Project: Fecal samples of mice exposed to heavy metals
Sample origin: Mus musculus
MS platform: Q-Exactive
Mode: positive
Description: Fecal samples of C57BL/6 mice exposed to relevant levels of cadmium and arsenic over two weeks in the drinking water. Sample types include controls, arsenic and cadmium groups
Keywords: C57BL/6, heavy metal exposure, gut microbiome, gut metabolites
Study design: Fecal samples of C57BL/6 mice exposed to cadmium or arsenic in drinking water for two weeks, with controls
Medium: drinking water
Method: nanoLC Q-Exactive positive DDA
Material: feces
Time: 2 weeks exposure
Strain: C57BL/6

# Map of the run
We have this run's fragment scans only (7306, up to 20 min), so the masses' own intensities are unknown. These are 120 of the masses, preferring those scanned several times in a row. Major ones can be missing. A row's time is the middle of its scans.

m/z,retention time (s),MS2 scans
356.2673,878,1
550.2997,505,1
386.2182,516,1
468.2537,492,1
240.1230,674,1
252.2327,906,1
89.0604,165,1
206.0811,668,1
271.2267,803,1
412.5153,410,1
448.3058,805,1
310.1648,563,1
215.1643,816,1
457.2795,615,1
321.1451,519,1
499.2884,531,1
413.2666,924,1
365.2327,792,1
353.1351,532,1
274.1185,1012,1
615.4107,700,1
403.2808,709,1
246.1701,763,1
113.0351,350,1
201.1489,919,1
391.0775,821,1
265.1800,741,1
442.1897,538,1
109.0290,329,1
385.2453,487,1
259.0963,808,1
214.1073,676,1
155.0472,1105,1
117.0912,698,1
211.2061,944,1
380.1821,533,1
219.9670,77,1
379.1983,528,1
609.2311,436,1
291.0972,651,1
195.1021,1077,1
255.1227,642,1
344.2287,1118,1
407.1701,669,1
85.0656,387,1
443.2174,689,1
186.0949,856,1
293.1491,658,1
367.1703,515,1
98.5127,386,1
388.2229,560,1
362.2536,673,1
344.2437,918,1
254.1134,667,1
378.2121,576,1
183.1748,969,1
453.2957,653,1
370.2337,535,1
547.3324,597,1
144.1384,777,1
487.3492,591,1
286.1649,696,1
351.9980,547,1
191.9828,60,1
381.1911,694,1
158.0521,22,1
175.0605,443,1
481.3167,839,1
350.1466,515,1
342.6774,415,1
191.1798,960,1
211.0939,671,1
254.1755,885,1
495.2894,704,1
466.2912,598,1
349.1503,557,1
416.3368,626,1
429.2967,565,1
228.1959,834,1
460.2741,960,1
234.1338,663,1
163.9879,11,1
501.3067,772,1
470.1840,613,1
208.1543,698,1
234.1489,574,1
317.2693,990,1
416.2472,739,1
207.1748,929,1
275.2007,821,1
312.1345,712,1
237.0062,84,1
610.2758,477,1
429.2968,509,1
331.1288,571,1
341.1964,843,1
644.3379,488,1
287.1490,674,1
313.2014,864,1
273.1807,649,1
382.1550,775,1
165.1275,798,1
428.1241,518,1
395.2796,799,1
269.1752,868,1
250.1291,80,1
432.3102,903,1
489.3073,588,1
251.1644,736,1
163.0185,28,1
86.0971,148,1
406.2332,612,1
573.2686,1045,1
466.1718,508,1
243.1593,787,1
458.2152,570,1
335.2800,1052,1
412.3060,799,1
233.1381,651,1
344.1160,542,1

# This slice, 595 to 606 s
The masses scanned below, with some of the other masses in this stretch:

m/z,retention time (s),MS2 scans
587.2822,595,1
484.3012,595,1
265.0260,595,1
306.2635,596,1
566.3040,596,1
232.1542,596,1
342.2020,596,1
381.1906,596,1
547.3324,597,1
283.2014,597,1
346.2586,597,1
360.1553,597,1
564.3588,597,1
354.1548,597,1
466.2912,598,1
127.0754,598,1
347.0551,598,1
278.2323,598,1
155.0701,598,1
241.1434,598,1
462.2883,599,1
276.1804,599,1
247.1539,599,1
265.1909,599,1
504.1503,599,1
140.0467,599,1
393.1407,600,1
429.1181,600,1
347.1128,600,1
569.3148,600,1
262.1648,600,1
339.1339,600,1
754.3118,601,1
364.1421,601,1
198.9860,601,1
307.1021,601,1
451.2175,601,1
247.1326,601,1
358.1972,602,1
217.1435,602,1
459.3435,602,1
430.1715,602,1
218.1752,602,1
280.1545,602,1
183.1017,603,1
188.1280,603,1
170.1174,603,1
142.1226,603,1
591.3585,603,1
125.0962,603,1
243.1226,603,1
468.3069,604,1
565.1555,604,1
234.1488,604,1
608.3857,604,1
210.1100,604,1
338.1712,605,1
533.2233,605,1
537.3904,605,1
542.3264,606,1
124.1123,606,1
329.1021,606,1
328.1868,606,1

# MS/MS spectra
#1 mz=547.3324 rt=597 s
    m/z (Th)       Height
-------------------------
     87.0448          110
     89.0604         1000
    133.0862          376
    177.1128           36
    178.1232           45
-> [M+H]+ of C24H50O13, probably dodecaethylene glycol, OCCOCCOCCOCCOCCOCCOCCOCCOCCOCCOCCOCCO. Class: Organooxygen compounds.
Ranked candidates for C24H50O13 [M+H]+: dodecaethylene glycol, OCCOCCOCCOCCOCCOCCOCCOCCOCCOCCOCCOCCO 0.84 | something else 0.16
Peak assignments: 133.0862 = C6H13O3+ | 89.0604 = C4H9O2+ | 87.0448 = C4H7O2+

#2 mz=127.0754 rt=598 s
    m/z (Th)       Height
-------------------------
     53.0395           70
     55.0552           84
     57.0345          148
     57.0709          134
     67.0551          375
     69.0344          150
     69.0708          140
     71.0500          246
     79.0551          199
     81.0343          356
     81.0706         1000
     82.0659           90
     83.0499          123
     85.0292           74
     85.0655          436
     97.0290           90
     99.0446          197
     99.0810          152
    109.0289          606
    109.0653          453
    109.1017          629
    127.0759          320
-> Ion formula C7H11O2+; adduct and structure open.
Peak assignments: 127.0759 = C7H11O2+ precursor | 109.0653 = C7H9O+ | 99.0810 = C6H11O+ | 99.0446 = C5H7O2+ | 97.0290 = C5H5O2+ | 85.0655 = C5H9O+ | 85.0292 = C4H5O2+ | 83.0499 = C5H7O+ | 81.0706 = C6H9+ | 81.0343 = C5H5O+ | 79.0551 = C6H7+ | 71.0500 = C4H7O+ | 69.0708 = C5H9+ | 69.0344 = C4H5O+ | 67.0551 = C5H7+ | 57.0709 = C4H9+ | 57.0345 = C3H5O+ | 55.0552 = C4H7+ | 53.0395 = C4H5+

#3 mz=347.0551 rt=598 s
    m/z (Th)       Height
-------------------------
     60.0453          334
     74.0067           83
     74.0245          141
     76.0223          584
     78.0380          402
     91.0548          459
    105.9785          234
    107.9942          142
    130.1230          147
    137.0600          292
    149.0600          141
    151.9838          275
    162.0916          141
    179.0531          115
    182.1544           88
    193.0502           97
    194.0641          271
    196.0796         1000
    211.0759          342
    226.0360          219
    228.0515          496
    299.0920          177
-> Ranked ion formulas (unconfirmed): C12H15N2O8S+, score 0.53. Top candidate: [M+H]+ of C12H14N2O8S. If C12H15N2O8S+: fragments: 228.0515 C9H10NO6+, 226.0360 C9H8NO6+, 196.0796 C10H14NOS+, 194.0641 C10H12NOS+, 193.0502 C10H9O4+, 179.0531 C10H11OS+, 162.0916 C10H12NO+, 151.9838 C2H2NO7+, 149.0600 C9H9O2+, 137.0600 C8H9O2+, 107.9942 CH2NO5+, 105.9785 CNO5+, 91.0548 C7H7+, 78.0380 C2H8NS+, 76.0223 C2H6NS+, 74.0245 C2H4NO2+, 74.0067 C2H4NS+, 60.0453 C2H6NO+.

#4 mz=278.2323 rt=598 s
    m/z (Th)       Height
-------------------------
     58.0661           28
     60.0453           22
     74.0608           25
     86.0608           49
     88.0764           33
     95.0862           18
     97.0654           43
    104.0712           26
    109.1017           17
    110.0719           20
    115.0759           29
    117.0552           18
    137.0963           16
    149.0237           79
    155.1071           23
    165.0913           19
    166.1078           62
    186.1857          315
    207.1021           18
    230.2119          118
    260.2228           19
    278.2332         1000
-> Likely formula C14H31NO4 ([M+H]+, ion C14H32NO4+). Class: Organonitrogen compounds.
Ranked candidates for C14H31NO4 [M+H]+: CCCCCCCC[N+]([O-])(CCO)CCOCCO (in silico) 0.18 | 3-[2,3-dihydroxypropyl(octyl)amino]propane-1,2-diol, CCCCCCCCN(CC(O)CO)CC(O)CO 0.04 | something else 0.78
Peak assignments: 278.2332 = C14H32NO4+ precursor | 260.2228 = C14H30NO3+ | 230.2119 = C13H28NO2+ | 186.1857 = C11H24NO+ | 166.1078 = C6H16NO4+ | 137.0963 = C9H13O+ | 117.0552 = C5H9O3+ | 115.0759 = C6H11O2+ | 109.1017 = C8H13+ | 104.0712 = C4H10NO2+ | 97.0654 = C6H9O+ | 95.0862 = C7H11+ | 88.0764 = C4H10NO+ | 86.0608 = C4H8NO+ | 74.0608 = C3H8NO+ | 60.0453 = C2H6NO+ | 58.0661 = C3H8N+

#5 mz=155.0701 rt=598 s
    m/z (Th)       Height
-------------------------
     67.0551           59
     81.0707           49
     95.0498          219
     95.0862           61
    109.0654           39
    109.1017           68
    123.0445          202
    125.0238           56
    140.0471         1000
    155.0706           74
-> Ion formula C8H11O3+; adduct and structure open. Class: Phenols. May be an in-source fragment.
Peak assignments: 155.0706 = C8H11O3+ precursor | 140.0471 = C7H8O3+• | 125.0238 = C6H5O3+ | 123.0445 = C7H7O2+ | 95.0498 = C6H7O+ | 81.0707 = C6H9+ | 67.0551 = C5H7+

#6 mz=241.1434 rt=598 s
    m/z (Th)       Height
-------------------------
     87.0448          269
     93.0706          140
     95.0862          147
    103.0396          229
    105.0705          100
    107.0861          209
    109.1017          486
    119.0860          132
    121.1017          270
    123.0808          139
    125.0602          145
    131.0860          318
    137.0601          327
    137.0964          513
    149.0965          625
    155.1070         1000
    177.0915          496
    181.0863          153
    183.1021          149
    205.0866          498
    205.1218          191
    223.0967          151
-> Likely formula C13H20O4 ([M+H]+, ion C13H21O4+).
Peak assignments: 183.1021 = C10H15O3+ | 181.0863 = C10H13O3+ | 177.0915 = C11H13O2+ | 155.1070 = C9H15O2+ | 149.0965 = C10H13O+ | 137.0964 = C9H13O+ | 137.0601 = C8H9O2+ | 131.0860 = C10H11+ | 125.0602 = C7H9O2+ | 123.0808 = C8H11O+ | 121.1017 = C9H13+ | 119.0860 = C9H11+ | 109.1017 = C8H13+ | 107.0861 = C8H11+ | 105.0705 = C8H9+ | 103.0396 = C4H7O3+ | 95.0862 = C7H11+ | 93.0706 = C7H9+ | 87.0448 = C4H7O2+

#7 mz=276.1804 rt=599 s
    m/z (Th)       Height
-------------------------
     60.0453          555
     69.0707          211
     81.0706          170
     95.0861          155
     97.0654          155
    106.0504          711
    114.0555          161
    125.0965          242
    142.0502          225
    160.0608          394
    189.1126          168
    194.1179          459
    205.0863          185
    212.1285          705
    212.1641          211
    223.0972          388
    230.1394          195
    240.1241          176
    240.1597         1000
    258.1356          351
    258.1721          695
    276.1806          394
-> Likely formula C13H25NO5 ([M+H]+, ion C13H26NO5+).
Ranked candidates for C13H25NO5 [M+H]+: 3-hydroxydecanoyl serine, CCCCCCCC(O)CC(=O)NC(CO)C(=O)O 0.15 | something else 0.85
Peak assignments: 276.1806 = C13H26NO5+ precursor | 258.1721 = C13H24NO4+ | 240.1597 = C13H22NO3+ | 230.1394 = C11H20NO4+ | 212.1285 = C11H18NO3+ | 194.1179 = C11H16NO2+ | 189.1126 = C9H17O4+ | 160.0608 = C6H10NO4+ | 142.0502 = C6H8NO3+ | 125.0965 = C8H13O+ | 114.0555 = C5H8NO2+ | 106.0504 = C3H8NO3+ | 97.0654 = C6H9O+ | 95.0861 = C7H11+ | 81.0706 = C6H9+ | 69.0707 = C5H9+ | 60.0453 = C2H6NO+

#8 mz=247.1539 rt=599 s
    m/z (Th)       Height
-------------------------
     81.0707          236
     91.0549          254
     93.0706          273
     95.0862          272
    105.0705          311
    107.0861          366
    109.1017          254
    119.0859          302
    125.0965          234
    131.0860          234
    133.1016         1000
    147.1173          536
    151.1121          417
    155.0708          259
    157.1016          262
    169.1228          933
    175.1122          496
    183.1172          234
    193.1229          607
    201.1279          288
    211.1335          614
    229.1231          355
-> Likely formula C12H22O5 ([M+H]+, ion C12H23O5+).
Peak assignments: 211.1335 = C12H19O3+ | 193.1229 = C12H17O2+ | 175.1122 = C12H15O+ | 169.1228 = C10H17O2+ | 157.1016 = C12H13+ | 151.1121 = C10H15O+ | 147.1173 = C11H15+ | 133.1016 = C10H13+ | 131.0860 = C10H11+ | 125.0965 = C8H13O+ | 119.0859 = C9H11+ | 109.1017 = C8H13+ | 107.0861 = C8H11+ | 105.0705 = C8H9+ | 95.0862 = C7H11+ | 93.0706 = C7H9+ | 91.0549 = C7H7+ | 81.0707 = C6H9+

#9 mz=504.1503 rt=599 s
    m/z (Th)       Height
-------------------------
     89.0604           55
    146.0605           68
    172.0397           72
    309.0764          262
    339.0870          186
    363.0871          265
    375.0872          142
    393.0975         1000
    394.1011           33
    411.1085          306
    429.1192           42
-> Tentative composition C24H26NO11+.
Peak assignments: 429.1192 = C22H21O9+ | 411.1085 = C22H19O8+ | 393.0975 = C22H17O7+ | 375.0872 = C22H15O6+ | 363.0871 = C21H15O6+ | 339.0870 = C19H15O6+ | 309.0764 = C18H13O5+ | 172.0397 = C10H6NO2+ | 146.0605 = C9H8NO+ | 89.0604 = C4H9O2+

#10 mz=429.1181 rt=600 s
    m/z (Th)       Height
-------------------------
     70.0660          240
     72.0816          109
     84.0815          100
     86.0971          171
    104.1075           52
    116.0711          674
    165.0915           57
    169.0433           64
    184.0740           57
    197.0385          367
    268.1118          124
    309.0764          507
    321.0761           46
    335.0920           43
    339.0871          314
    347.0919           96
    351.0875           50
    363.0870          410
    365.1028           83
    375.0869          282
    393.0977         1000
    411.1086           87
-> Neutral losses: 2 H2O to 393.0977, 3 H2O to 375.0869. Fragments with one fitting formula: 116.0711 C5H10NO2+, 104.1075 C5H14NO+, 86.0971 C5H12N+, 84.0815 C5H10N+, 72.0816 C4H10N+, 70.0660 C4H8N+. Possible markers: 70.0660 (proline immonium). Ranked ion formulas (unconfirmed): C14H25N2O11S+, score 0.15.

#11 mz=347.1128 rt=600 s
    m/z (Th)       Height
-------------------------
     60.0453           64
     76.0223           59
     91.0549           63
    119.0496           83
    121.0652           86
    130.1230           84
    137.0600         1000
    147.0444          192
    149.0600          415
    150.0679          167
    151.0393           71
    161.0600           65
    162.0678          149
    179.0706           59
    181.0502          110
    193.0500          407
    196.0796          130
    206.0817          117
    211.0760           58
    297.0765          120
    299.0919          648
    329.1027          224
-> Ion formula C18H19O7+; adduct and structure open.
Ranked candidates: guaiacylglycerol-beta-vanillic acid ether, COc1cc(C(O)C(CO)Oc2ccc(C(=O)O)cc2OC)ccc1O as [M+H-H2O]+ 0.27 | COc1cc(C2Oc3cc(C=O)cc(OC)c3OC2CO)ccc1O as [M+H]+ 0.05 | COc1cc(C2Oc3c(OC)cc(C(=O)O)cc3C2CO)ccc1O as [M+H]+ 0.05 | something else 0.63
Peak assignments: 329.1027 = C18H17O6+ | 299.0919 = C17H15O5+ | 297.0765 = C17H13O5+ | 211.0760 = C14H11O2+ | 193.0500 = C10H9O4+ | 181.0502 = C9H9O4+ | 179.0706 = C10H11O3+ | 162.0678 = C10H10O2+• | 161.0600 = C10H9O2+ | 151.0393 = C8H7O3+ | 150.0679 = C9H10O2+• | 149.0600 = C9H9O2+ | 147.0444 = C9H7O2+ | 137.0600 = C8H9O2+ | 121.0652 = C8H9O+ | 119.0496 = C8H7O+ | 91.0549 = C7H7+

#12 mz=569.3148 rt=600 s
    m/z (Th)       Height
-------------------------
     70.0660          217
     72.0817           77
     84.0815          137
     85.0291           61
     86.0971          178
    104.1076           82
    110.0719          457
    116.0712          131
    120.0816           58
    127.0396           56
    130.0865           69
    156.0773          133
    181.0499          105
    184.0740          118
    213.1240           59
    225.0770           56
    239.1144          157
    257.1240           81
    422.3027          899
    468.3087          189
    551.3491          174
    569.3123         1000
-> Appears at about the same time as scan 1, and the two masses fit one molecule, C24H50O13, as [M+H]+ there and [M+Na]+ here. Going by this scan only: Fragments with one fitting formula: 156.0773 C6H10N3O2+, 120.0816 C8H10N+, 116.0712 C5H10NO2+, 104.1076 C5H14NO+, 86.0971 C5H12N+, 85.0291 C4H5O2+, 84.0815 C5H10N+, 72.0817 C4H10N+, 70.0660 C4H8N+. Possible markers: 84.0815 (lysine or pipecolate immonium), 70.0660 (proline immonium).

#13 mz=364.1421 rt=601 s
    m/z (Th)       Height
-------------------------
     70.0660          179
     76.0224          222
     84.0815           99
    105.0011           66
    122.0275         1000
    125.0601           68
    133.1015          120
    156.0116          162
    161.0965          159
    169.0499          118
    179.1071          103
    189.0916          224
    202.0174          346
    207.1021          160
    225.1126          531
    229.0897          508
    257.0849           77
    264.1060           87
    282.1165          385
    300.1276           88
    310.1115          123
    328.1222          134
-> Likely formula C15H25NO7S ([M+H]+, ion C15H26NO7S+). Class: Carboxylic acids and derivatives.
Peak assignments: 328.1222 = C15H22NO5S+ | 310.1115 = C15H20NO4S+ | 300.1276 = C14H22NO4S+ | 282.1165 = C14H20NO3S+ | 264.1060 = C14H18NO2S+ | 257.0849 = C12H17O4S+ | 229.0897 = C11H17O3S+ | 225.1126 = C12H17O4+ | 207.1021 = C12H15O3+ | 202.0174 = C7H8NO4S+ | 189.0916 = C12H13O2+ | 179.1071 = C11H15O2+ | 169.0499 = C8H9O4+ | 161.0965 = C11H13O+ | 156.0116 = C6H6NO2S+ | 133.1015 = C10H13+ | 125.0601 = C7H9O2+ | 122.0275 = C3H8NO2S+ | 105.0011 = C3H5O2S+ | 84.0815 = C5H10N+ | 76.0224 = C2H6NS+ | 70.0660 = C4H8N+

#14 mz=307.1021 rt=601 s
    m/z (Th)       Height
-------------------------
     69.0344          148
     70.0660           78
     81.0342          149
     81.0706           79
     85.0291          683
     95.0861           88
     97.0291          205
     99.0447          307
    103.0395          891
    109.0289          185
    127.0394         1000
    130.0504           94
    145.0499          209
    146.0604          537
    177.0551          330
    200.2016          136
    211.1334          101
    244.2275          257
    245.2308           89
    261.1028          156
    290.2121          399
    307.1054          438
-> Tentative composition C12H19O9+.
Peak assignments: 307.1054 = C12H19O9+ precursor | 177.0551 = C10H9O3+ | 145.0499 = C6H9O4+ | 127.0394 = C6H7O3+ | 109.0289 = C6H5O2+ | 103.0395 = C4H7O3+ | 99.0447 = C5H7O2+ | 97.0291 = C5H5O2+ | 95.0861 = C7H11+ | 85.0291 = C4H5O2+ | 81.0706 = C6H9+ | 81.0342 = C5H5O+ | 69.0344 = C4H5O+

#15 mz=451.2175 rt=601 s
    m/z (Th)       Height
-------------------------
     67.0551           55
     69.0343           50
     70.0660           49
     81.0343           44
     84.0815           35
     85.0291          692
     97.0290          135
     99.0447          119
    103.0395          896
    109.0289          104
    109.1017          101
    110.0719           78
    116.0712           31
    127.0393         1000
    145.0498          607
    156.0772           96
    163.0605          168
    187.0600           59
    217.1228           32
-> Ion formula C20H35O11+; adduct and structure open.
Peak assignments: 187.0600 = C8H11O5+ | 163.0605 = C6H11O5+ | 145.0498 = C6H9O4+ | 127.0393 = C6H7O3+ | 109.1017 = C8H13+ | 109.0289 = C6H5O2+ | 103.0395 = C4H7O3+ | 99.0447 = C5H7O2+ | 97.0290 = C5H5O2+ | 85.0291 = C4H5O2+ | 81.0343 = C5H5O+ | 69.0343 = C4H5O+ | 67.0551 = C5H7+

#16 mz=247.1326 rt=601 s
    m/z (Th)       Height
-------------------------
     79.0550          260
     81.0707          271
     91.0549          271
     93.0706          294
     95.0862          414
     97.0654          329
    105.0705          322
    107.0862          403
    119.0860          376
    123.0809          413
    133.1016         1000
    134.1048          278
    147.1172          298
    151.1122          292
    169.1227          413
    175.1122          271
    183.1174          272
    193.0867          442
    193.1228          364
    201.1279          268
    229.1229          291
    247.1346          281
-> Ion formula C15H19O3+; adduct and structure open. May be an in-source fragment.
Peak assignments: 247.1346 = C15H19O3+ precursor | 229.1229 = C15H17O2+ | 201.1279 = C14H17O+ | 193.1228 = C12H17O2+ | 193.0867 = C11H13O3+ | 183.1174 = C14H15+ | 175.1122 = C12H15O+ | 151.1122 = C10H15O+ | 147.1172 = C11H15+ | 133.1016 = C10H13+ | 123.0809 = C8H11O+ | 119.0860 = C9H11+ | 107.0862 = C8H11+ | 105.0705 = C8H9+ | 97.0654 = C6H9O+ | 95.0862 = C7H11+ | 93.0706 = C7H9+ | 91.0549 = C7H7+ | 81.0707 = C6H9+ | 79.0550 = C6H7+

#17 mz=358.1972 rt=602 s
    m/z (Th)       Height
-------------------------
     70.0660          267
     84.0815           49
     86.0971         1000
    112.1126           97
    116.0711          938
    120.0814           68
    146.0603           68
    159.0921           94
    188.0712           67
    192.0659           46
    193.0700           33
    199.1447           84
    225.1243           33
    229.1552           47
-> Likely formula C16H27N3O6 ([M+H]+, ion C16H28N3O6+). Class: Carboxylic acids and derivatives.
Ranked candidates for C16H27N3O6 [M+H]+: CCC(C)C(NC(=O)C(CO)NC(C)=O)C(=O)N1CCCC1C(=O)O (in silico) 0.12 | something else 0.88
Peak assignments: 229.1552 = C11H21N2O3+ | 199.1447 = C10H19N2O2+ | 192.0659 = C10H10NO3+ | 188.0712 = C11H10NO2+ | 159.0921 = C10H11N2+ | 146.0603 = C9H8NO+ | 120.0814 = C8H10N+ | 116.0711 = C5H10NO2+ | 112.1126 = C7H14N+ | 86.0971 = C5H12N+ | 84.0815 = C5H10N+ | 70.0660 = C4H8N+

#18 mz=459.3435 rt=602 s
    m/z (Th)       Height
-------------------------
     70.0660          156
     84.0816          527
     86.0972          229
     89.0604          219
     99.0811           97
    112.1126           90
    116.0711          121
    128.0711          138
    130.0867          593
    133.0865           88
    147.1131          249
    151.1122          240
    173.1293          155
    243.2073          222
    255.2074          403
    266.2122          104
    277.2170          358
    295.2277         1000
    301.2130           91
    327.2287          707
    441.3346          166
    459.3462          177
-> Likely formula C24H46N2O6 ([M+H]+, ion C24H47N2O6+).
Peak assignments: 459.3462 = C24H47N2O6+ precursor | 441.3346 = C24H45N2O5+ | 327.2287 = C17H31N2O4+ | 301.2130 = C15H29N2O4+ | 295.2277 = C18H31O3+ | 266.2122 = C16H28NO2+ | 255.2074 = C14H27N2O2+ | 243.2073 = C13H27N2O2+ | 173.1293 = C8H17N2O2+ | 151.1122 = C10H15O+ | 147.1131 = C6H15N2O2+ | 130.0867 = C6H12NO2+ | 128.0711 = C6H10NO2+ | 116.0711 = C5H10NO2+ | 112.1126 = C7H14N+ | 99.0811 = C6H11O+ | 86.0972 = C5H12N+ | 84.0816 = C5H10N+ | 70.0660 = C4H8N+

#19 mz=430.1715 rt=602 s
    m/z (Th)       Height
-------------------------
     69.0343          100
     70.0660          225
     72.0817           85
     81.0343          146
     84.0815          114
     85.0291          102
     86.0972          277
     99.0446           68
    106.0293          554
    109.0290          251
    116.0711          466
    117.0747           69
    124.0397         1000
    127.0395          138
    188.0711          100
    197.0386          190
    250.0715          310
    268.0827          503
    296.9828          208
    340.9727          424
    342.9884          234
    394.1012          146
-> Tentative composition C19H28NO10+.
Peak assignments: 268.0827 = C12H14NO6+ | 250.0715 = C12H12NO5+ | 188.0711 = C11H10NO2+ | 127.0395 = C6H7O3+ | 124.0397 = C6H6NO2+ | 116.0711 = C5H10NO2+ | 109.0290 = C6H5O2+ | 106.0293 = C6H4NO+ | 99.0446 = C5H7O2+ | 86.0972 = C5H12N+ | 85.0291 = C4H5O2+ | 84.0815 = C5H10N+ | 81.0343 = C5H5O+ | 72.0817 = C4H10N+ | 70.0660 = C4H8N+ | 69.0343 = C4H5O+

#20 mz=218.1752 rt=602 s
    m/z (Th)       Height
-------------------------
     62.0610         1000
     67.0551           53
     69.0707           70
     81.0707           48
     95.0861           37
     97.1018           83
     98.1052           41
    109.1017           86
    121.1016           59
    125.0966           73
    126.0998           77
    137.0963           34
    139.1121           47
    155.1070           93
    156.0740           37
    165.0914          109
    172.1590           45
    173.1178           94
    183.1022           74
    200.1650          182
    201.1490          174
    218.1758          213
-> Tentative composition C11H24NO3+.
Peak assignments: 218.1758 = C11H24NO3+ precursor | 201.1490 = C11H21O3+ | 200.1650 = C11H22NO2+ | 173.1178 = C9H17O3+ | 155.1070 = C9H15O2+ | 139.1121 = C9H15O+ | 125.0966 = C8H13O+ | 121.1016 = C9H13+ | 109.1017 = C8H13+ | 97.1018 = C7H13+ | 81.0707 = C6H9+ | 69.0707 = C5H9+ | 67.0551 = C5H7+ | 62.0610 = C2H8NO+

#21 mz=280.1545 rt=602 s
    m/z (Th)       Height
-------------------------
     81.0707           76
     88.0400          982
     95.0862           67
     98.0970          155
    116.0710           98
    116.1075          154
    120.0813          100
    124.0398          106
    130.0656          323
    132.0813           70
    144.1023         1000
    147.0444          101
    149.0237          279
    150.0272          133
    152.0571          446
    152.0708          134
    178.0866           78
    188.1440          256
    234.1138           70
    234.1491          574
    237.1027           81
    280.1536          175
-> Ion formula C15H22NO4+; adduct and structure open. Class: Carboxylic acids and derivatives.
Peak assignments: 280.1536 = C15H22NO4+ precursor | 234.1491 = C14H20NO2+ | 234.1138 = C13H16NO3+ | 188.1440 = C13H18N+ | 178.0866 = C10H12NO2+ | 152.0708 = C8H10NO2+ | 149.0237 = C8H5O3+ | 147.0444 = C9H7O2+ | 144.1023 = C7H14NO2+ | 132.0813 = C9H10N+ | 130.0656 = C9H8N+ | 124.0398 = C6H6NO2+ | 120.0813 = C8H10N+ | 116.1075 = C6H14NO+ | 116.0710 = C5H10NO2+ | 98.0970 = C6H12N+ | 95.0862 = C7H11+ | 88.0400 = C3H6NO2+ | 81.0707 = C6H9+

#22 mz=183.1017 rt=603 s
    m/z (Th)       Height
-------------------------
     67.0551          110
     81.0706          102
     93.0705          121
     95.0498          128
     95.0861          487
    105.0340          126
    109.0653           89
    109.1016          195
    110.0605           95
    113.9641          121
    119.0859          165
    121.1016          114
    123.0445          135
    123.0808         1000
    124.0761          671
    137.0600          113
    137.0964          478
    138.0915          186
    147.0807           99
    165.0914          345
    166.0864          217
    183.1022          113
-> Ion formula C10H15O3+; adduct and structure open. May be an in-source fragment.
Peak assignments: 183.1022 = C10H15O3+ precursor | 165.0914 = C10H13O2+ | 147.0807 = C10H11O+ | 137.0964 = C9H13O+ | 137.0600 = C8H9O2+ | 123.0808 = C8H11O+ | 123.0445 = C7H7O2+ | 121.1016 = C9H13+ | 119.0859 = C9H11+ | 109.1016 = C8H13+ | 109.0653 = C7H9O+ | 105.0340 = C7H5O+ | 95.0861 = C7H11+ | 95.0498 = C6H7O+ | 93.0705 = C7H9+ | 81.0706 = C6H9+ | 67.0551 = C5H7+

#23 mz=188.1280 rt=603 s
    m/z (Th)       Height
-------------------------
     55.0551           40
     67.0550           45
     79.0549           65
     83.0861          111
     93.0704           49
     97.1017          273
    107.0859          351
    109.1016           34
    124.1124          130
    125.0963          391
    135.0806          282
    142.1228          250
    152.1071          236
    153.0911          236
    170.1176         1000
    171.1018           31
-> Tentatively 9-amino-9-oxononanoic acid, NC(=O)CCCCCCCC(=O)O (C9H17NO3, [M+H]+). Class: Fatty Acyls.
Ranked candidates for C9H17NO3 [M+H]+: 9-amino-9-oxononanoic acid, NC(=O)CCCCCCCC(=O)O 0.53 | 8-amino-7-oxononanoic acid, CC(N)C(=O)CCCCCC(=O)O 0.07 | 8-amino-2-methyl-8-oxooctanoic acid, CC(CCCCCC(N)=O)C(=O)O 0.05 | something else 0.35
Peak assignments: 170.1176 = C9H16NO2+ | 153.0911 = C9H13O2+ | 152.1071 = C9H14NO+ | 142.1228 = C8H16NO+ | 135.0806 = C9H11O+ | 125.0963 = C8H13O+ | 124.1124 = C8H14N+ | 107.0859 = C8H11+ | 97.1017 = C7H13+ | 93.0704 = C7H9+ | 83.0861 = C6H11+ | 79.0549 = C6H7+ | 67.0550 = C5H7+ | 55.0551 = C4H7+

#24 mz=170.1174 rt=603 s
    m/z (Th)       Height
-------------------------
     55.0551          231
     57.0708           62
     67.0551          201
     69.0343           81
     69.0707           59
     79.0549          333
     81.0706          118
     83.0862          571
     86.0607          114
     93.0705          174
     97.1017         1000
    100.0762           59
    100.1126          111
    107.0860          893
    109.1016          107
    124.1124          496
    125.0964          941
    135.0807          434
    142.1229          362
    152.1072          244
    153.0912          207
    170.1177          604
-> Appears at about the same time as scan 23, and the two masses fit one molecule, C9H17NO3, as [M+H]+ there and [M+H-H2O]+ here. That would make the ion C9H16NO2+.
Peak assignments: 170.1177 = C9H16NO2+ precursor | 153.0912 = C9H13O2+ | 152.1072 = C9H14NO+ | 142.1229 = C8H16NO+ | 135.0807 = C9H11O+ | 125.0964 = C8H13O+ | 124.1124 = C8H14N+ | 109.1016 = C8H13+ | 107.0860 = C8H11+ | 100.1126 = C6H14N+ | 100.0762 = C5H10NO+ | 97.1017 = C7H13+ | 93.0705 = C7H9+ | 86.0607 = C4H8NO+ | 83.0862 = C6H11+ | 81.0706 = C6H9+ | 79.0549 = C6H7+ | 69.0707 = C5H9+ | 69.0343 = C4H5O+ | 67.0551 = C5H7+ | 57.0708 = C4H9+ | 55.0551 = C4H7+

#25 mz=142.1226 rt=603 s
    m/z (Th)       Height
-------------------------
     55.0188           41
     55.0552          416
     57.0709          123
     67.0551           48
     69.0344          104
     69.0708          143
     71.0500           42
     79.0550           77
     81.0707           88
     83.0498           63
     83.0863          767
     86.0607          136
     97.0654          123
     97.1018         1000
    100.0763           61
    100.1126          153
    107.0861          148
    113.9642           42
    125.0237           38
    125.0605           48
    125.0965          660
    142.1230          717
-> Tentative composition C8H16NO+.
Peak assignments: 142.1230 = C8H16NO+ precursor | 125.0965 = C8H13O+ | 107.0861 = C8H11+ | 100.1126 = C6H14N+ | 100.0763 = C5H10NO+ | 97.1018 = C7H13+ | 97.0654 = C6H9O+ | 86.0607 = C4H8NO+ | 83.0863 = C6H11+ | 83.0498 = C5H7O+ | 81.0707 = C6H9+ | 79.0550 = C6H7+ | 71.0500 = C4H7O+ | 69.0708 = C5H9+ | 69.0344 = C4H5O+ | 67.0551 = C5H7+ | 57.0709 = C4H9+ | 55.0552 = C4H7+ | 55.0188 = C3H3O+

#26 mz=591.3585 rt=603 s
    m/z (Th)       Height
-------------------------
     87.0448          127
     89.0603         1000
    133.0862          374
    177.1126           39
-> Tentative: HO-PEG13-OH (C26H54O14, [M+H]+), OCCOCCOCCOCCOCCOCCOCCOCCOCCOCCOCCOCCOCCO, or a close isomer.
Peak assignments: 177.1126 = C8H17O4+ | 133.0862 = C6H13O3+ | 89.0603 = C4H9O2+ | 87.0448 = C4H7O2+

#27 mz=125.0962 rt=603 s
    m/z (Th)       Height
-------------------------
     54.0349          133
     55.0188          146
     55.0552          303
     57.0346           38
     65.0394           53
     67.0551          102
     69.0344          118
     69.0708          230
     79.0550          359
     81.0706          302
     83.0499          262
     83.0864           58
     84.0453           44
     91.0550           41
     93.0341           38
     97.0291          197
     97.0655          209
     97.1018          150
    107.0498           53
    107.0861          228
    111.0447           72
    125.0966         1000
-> Ion formula C8H13O+; adduct and structure open.
Peak assignments: 125.0966 = C8H13O+ precursor | 107.0861 = C8H11+ | 97.1018 = C7H13+ | 97.0655 = C6H9O+ | 91.0550 = C7H7+ | 83.0864 = C6H11+ | 83.0499 = C5H7O+ | 81.0706 = C6H9+ | 79.0550 = C6H7+ | 69.0708 = C5H9+ | 69.0344 = C4H5O+ | 67.0551 = C5H7+ | 65.0394 = C5H5+ | 57.0346 = C3H5O+ | 55.0552 = C4H7+ | 55.0188 = C3H3O+

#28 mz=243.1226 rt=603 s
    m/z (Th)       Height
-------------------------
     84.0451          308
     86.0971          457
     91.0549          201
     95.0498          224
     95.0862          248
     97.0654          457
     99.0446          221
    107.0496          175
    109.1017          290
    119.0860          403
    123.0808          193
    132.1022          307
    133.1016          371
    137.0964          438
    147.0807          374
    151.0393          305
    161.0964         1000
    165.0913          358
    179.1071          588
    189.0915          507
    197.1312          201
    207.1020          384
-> Neutral losses: 2 H2O to 207.1020, 3 H2O to 189.0915, CH2O2 + H2O to 179.1071, C6H10O4 to 97.0654. Fragments with one fitting formula: 133.1016 C10H13+, 119.0860 C9H11+, 109.1017 C8H13+, 99.0446 C5H7O2+, 97.0654 C6H9O+, 95.0862 C7H11+, 95.0498 C6H7O+, 91.0549 C7H7+, 86.0971 C5H12N+, 84.0451 C4H6NO+. Possible markers: 91.0549 (benzyl or tropylium), 86.0971 (leucine or isoleucine immonium), 84.0451 (glutamate or glutamine fragment).

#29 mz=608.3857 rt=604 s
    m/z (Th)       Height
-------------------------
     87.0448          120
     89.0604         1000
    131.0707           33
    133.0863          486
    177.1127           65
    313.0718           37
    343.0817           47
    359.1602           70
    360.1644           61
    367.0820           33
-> Comes out with scan 26, and together they fit one molecule, C26H54O14, as [M+H]+ there and [M+NH4]+ here. HO-PEG13-OH, OCCOCCOCCOCCOCCOCCOCCOCCOCCOCCOCCOCCOCCO; C26H54O14, [M+NH4]+. No standard was run. Class: Organooxygen compounds.
Ranked candidates for C26H54O14 [M+NH4]+: HO-PEG13-OH, OCCOCCOCCOCCOCCOCCOCCOCCOCCOCCOCCOCCOCCO 0.95 | something else 0.05
Peak assignments: 177.1127 = C8H17O4+ | 133.0863 = C6H13O3+ | 89.0604 = C4H9O2+ | 87.0448 = C4H7O2+

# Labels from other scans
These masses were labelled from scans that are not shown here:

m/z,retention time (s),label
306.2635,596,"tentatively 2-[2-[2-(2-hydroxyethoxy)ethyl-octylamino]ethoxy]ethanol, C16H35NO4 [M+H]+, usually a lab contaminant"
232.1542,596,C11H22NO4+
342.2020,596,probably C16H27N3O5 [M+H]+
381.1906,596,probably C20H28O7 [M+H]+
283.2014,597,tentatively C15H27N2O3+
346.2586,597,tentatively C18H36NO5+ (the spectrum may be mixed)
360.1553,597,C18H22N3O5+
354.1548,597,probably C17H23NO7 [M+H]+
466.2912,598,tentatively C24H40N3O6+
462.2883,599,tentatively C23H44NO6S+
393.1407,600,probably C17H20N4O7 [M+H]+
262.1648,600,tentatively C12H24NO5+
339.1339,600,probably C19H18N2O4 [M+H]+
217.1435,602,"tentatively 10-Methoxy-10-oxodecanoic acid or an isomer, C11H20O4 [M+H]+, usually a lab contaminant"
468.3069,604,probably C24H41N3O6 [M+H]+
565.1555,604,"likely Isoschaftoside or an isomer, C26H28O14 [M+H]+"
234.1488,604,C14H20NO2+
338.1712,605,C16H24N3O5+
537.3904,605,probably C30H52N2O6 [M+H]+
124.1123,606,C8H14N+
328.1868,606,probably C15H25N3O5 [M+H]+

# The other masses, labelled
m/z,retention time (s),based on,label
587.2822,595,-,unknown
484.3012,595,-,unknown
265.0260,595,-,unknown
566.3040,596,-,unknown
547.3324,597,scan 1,"likely dodecaethylene glycol, C24H50O13 [M+H]+, usually a lab contaminant"
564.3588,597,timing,"probably [M+NH4]+ of the molecule that gives 547.3324 (likely dodecaethylene glycol), usually a lab contaminant"
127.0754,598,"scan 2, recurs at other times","C7H11O2+ (perhaps background, or a peak's tail)"
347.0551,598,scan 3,unknown
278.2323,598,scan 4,probably C14H31NO4 [M+H]+
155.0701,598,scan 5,C8H11O3+
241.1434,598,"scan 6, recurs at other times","probably C13H20O4 [M+H]+ (perhaps background, or a peak's tail)"
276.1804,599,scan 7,probably C13H25NO5 [M+H]+
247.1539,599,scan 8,probably C12H22O5 [M+H]+
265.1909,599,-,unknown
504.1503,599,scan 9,tentatively C24H26NO11+
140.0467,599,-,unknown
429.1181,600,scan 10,unknown
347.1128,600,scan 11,C18H19O7+
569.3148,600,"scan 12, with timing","probably [M+Na]+ of the molecule that gives 547.3324 (likely dodecaethylene glycol), usually a lab contaminant"
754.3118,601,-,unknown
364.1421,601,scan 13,probably C15H25NO7S [M+H]+
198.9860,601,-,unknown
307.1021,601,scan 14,tentatively C12H19O9+
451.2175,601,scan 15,C20H35O11+
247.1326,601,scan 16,C15H19O3+
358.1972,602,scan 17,probably C16H27N3O6 [M+H]+
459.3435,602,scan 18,probably C24H46N2O6 [M+H]+
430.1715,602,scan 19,tentatively C19H28NO10+
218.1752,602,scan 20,tentatively C11H24NO3+
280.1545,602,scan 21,C15H22NO4+
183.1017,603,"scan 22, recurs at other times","C10H15O3+ (perhaps background, or a peak's tail)"
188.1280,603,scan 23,"tentatively 9-amino-9-oxononanoic acid, C9H17NO3 [M+H]+"
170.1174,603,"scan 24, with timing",probably [M+H-H2O]+ of the molecule that gives 188.1280 (tentatively 9-amino-9-oxononanoic acid)
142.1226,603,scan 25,tentatively C8H16NO+
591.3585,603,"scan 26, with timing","probably [M+H]+ of the molecule that gives 608.3857 (HO-PEG13-OH), usually a lab contaminant"
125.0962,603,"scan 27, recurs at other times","C8H13O+ (perhaps background, or a peak's tail)"
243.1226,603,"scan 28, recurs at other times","unknown (perhaps background, or a peak's tail)"
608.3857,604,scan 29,"HO-PEG13-OH, C26H54O14 [M+NH4]+, usually a lab contaminant"
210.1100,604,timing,probably [M+Na]+ of the molecule that gives 188.1280 (tentatively 9-amino-9-oxononanoic acid)
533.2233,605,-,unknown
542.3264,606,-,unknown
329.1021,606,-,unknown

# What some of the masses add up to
- At 597 s, 3 masses probably come from one molecule, likely dodecaethylene glycol (C24H50O13), usually a lab contaminant: 547.3324 [M+H]+, 569.3148 [M+Na]+ and 564.3588 [M+NH4]+.
- At 603 s, 3 masses probably come from one molecule, tentatively 9-amino-9-oxononanoic acid (C9H17NO3): 188.1280 [M+H]+, 210.1100 [M+Na]+ and 170.1174 [M+H-H2O]+.
- At 604 s, 2 masses probably come from one molecule, HO-PEG13-OH (C26H54O14), usually a lab contaminant: 608.3857 [M+NH4]+ and 591.3585 [M+H]+.